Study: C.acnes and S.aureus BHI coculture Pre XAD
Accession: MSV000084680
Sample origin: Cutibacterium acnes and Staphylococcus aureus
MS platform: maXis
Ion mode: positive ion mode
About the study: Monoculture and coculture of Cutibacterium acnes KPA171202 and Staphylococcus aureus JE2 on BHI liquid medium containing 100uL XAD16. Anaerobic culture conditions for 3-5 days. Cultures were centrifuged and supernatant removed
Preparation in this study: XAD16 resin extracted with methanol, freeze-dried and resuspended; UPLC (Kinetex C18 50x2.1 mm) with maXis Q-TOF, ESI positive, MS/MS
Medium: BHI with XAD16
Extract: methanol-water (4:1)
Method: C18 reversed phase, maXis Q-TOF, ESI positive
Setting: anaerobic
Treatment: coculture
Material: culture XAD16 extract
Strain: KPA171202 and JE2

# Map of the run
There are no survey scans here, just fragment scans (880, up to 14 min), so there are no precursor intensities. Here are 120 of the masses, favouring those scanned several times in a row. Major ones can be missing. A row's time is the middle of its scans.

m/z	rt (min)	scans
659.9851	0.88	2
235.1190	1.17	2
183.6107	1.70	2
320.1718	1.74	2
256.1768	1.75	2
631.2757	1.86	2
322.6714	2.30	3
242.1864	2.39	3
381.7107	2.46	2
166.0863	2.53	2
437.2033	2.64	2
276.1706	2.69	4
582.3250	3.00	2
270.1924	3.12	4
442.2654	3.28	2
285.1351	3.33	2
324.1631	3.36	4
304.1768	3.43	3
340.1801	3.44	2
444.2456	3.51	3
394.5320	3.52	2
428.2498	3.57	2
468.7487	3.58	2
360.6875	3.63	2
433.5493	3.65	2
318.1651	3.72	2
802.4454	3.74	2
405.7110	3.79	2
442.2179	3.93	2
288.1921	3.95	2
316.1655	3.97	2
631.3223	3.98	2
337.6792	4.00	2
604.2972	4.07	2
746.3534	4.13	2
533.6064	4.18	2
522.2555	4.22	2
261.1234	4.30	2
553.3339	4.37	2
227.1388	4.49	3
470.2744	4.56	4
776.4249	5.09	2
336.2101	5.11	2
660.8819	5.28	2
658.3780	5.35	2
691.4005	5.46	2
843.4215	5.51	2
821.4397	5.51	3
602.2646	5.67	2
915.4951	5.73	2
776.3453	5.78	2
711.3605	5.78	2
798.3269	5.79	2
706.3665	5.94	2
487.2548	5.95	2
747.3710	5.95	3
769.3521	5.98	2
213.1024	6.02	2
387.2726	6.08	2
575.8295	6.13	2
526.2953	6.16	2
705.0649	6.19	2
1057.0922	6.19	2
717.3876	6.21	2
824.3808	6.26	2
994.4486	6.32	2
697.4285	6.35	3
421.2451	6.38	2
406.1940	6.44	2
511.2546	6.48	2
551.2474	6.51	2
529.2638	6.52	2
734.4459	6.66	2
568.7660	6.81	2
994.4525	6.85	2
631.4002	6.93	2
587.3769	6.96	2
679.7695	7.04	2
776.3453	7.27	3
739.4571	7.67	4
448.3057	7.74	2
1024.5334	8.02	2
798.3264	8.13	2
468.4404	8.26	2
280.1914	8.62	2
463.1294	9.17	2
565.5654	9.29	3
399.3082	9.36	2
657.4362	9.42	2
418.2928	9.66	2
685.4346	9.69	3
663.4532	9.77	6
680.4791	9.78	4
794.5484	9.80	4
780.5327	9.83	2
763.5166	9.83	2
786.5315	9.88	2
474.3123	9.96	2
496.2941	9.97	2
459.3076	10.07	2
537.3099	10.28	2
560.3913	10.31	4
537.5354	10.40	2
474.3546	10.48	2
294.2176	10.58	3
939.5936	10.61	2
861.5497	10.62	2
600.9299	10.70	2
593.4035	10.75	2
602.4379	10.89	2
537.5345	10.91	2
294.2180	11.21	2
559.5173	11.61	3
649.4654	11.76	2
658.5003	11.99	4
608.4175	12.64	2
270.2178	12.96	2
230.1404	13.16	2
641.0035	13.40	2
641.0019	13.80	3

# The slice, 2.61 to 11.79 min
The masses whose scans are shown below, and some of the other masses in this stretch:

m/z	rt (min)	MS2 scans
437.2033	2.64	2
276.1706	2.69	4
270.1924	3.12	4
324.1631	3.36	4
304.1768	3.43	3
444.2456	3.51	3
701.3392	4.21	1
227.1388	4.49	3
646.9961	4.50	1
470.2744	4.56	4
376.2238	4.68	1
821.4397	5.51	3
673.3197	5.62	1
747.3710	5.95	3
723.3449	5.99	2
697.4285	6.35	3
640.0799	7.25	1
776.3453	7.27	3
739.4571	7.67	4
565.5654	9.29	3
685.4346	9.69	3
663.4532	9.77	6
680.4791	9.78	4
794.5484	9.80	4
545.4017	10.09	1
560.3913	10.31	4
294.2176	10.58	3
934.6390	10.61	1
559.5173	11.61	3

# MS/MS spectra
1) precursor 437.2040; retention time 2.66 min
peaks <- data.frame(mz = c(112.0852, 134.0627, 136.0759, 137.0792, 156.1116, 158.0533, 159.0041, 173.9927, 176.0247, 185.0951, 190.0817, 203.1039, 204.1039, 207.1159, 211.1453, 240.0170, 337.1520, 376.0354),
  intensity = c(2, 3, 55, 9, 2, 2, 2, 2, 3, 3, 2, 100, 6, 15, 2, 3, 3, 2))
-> Ion C20H29N4O7+, likely [M+H]+ of C20H28N4O7; structure open.

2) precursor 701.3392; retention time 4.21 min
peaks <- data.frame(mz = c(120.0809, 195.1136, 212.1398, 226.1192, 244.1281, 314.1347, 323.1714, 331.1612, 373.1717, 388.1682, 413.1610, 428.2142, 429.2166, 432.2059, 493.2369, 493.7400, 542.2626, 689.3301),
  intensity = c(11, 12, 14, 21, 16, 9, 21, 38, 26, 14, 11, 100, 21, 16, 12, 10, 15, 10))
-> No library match. Ranked ion formulas (unconfirmed): C41H47F2N2O6+ 0.84. The first would be C41H46F2N2O6 as [M+H]+. Fragments with one fitting formula: 120.0809 C8H10N+.

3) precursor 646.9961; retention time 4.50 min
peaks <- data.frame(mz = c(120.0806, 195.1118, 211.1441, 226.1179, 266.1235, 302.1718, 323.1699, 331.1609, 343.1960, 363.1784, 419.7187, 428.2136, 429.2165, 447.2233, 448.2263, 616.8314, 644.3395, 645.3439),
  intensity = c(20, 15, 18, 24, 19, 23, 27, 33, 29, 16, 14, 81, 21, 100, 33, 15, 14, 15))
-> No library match. Formula: undetermined. Fragments with one fitting formula: 120.0806 C8H10N+.

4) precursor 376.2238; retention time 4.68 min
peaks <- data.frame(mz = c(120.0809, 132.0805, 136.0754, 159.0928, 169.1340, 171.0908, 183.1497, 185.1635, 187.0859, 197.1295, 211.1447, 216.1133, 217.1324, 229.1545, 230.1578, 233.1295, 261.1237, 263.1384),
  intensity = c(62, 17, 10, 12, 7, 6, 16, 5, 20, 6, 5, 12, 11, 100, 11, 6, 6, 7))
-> Ion C20H30N3O4+, likely [M+H]+ of C20H29N3O4; structure open. Confidence 0.76.
Fragment ions:
120.0809: C8H10N+
132.0805: C9H10N+
136.0754: C8H10NO+
159.0928: C10H11N2+
169.1340: C9H17N2O+
171.0908: C11H11N2+
183.1497: C10H19N2O+
187.0859: C11H11N2O+
197.1295: C10H17N2O2+
211.1447: C11H19N2O2+
216.1133: C12H14N3O+
229.1545: C11H21N2O3+
233.1295: C13H17N2O2+
261.1237: C14H17N2O3+
263.1384: C14H19N2O3+

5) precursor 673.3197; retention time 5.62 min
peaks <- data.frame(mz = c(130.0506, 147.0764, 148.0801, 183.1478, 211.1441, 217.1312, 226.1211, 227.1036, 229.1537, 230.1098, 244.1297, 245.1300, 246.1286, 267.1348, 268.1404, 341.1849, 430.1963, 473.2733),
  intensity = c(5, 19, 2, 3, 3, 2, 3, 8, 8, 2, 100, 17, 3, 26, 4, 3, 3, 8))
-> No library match. Formula: undetermined. Fragments with one fitting formula: 147.0764 C5H11N2O3+, 130.0506 C5H8NO3+.

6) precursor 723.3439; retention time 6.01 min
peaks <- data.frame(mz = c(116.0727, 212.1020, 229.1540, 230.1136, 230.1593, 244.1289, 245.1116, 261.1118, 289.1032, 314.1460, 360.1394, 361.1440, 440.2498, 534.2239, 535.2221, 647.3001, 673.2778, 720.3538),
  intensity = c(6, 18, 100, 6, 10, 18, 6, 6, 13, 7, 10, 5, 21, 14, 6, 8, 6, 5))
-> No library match. Formula: undetermined.

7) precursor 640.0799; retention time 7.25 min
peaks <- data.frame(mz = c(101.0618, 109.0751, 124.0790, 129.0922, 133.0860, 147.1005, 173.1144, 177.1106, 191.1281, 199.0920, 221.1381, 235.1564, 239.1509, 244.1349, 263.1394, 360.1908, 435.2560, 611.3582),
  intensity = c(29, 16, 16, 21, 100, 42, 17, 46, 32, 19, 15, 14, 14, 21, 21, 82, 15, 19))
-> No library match. Formula: undetermined. Fragments with one fitting formula: 133.0860 C6H13O3+.

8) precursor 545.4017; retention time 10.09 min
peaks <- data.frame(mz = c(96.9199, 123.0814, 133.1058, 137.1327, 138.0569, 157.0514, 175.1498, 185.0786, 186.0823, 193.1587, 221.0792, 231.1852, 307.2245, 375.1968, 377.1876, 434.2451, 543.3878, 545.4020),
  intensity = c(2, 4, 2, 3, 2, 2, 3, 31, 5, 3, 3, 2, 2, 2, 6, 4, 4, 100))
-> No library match. Formula: undetermined. Fragments with one fitting formula: 137.1327 C10H17+, 123.0814 C8H11O+.

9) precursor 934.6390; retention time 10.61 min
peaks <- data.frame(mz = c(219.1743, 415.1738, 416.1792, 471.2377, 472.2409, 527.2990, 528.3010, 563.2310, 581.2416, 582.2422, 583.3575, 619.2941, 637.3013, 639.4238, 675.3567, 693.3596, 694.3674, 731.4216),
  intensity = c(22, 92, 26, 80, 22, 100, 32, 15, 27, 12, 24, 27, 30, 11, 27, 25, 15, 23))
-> Tentatively CC(C)(C)c1cc(CCC(=O)OCC(CO)(COC(=O)CCc2cc(C(C)(C)C)c(O)c(C(C)(C)C)c2)COC(=O)CCc2cc(C(C)(C)C)c(O)c(C(C)(C)C)c2)cc(C(C)(C)C)c1O (C56H84O10, [M+NH4]+). Confidence 0.55.
Fragment ions:
219.1743: C15H23O+
415.1738: C23H27O7+
471.2377: C27H35O7+
527.2990: C31H43O7+
637.3013: C36H45O10+
639.4238: C39H59O7+

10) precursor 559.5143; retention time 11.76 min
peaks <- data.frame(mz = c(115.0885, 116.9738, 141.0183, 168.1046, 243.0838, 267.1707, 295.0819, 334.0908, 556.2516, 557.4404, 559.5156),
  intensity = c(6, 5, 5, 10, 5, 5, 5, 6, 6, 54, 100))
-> Best ion formula, uncertain: C34H68N2NaO2+. This ion alone may not settle the call.

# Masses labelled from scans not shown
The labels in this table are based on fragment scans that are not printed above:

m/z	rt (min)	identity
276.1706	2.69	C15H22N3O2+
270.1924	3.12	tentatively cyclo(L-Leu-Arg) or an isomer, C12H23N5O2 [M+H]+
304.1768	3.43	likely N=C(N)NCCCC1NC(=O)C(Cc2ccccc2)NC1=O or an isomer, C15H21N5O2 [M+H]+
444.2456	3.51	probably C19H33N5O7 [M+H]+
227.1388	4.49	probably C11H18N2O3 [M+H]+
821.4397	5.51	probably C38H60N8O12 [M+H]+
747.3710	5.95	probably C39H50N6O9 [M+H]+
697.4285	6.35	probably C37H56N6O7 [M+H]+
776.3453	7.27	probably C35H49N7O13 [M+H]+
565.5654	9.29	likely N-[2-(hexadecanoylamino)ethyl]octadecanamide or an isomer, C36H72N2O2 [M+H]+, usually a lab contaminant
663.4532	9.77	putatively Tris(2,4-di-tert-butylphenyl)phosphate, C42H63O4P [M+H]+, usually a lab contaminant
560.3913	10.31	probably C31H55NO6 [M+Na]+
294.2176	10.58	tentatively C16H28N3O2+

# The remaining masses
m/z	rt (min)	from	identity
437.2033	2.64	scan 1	probably C20H28N4O7 [M+H]+
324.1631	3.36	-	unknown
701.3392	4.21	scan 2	unknown
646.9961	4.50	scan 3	unknown
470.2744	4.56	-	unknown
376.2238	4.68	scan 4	probably C20H29N3O4 [M+H]+
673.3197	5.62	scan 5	unknown
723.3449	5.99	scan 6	unknown
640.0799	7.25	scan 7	unknown
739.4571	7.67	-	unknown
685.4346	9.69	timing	probably [M+Na]+ of the molecule that gives 663.4532 (putatively Tris(2,4-di-tert-butylphenyl)phosphate), usually a lab contaminant
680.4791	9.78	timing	probably [M+NH4]+ of the molecule that gives 663.4532 (putatively Tris(2,4-di-tert-butylphenyl)phosphate), usually a lab contaminant
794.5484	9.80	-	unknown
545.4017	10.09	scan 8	unknown
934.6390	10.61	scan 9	tentatively CC(C)(C)c1cc(CCC(=O)OCC(CO)(COC(=O)CCc2cc(C(C)(C)C)c(O)c(C(C)(C)C)c2)COC(=O)CCc2cc(C(C)(C)C)c(O)c(C(C)(C)C)c2)cc(C(C)(C)C)c1O, C56H84O10 [M+NH4]+, usually a lab contaminant
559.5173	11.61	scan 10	tentatively C34H68N2NaO2+

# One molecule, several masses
- At 9.77 min, 3 masses probably come from one molecule, putatively Tris(2,4-di-tert-butylphenyl)phosphate (C42H63O4P), usually a lab contaminant: 663.4532 [M+H]+, 685.4346 [M+Na]+ and 680.4791 [M+NH4]+.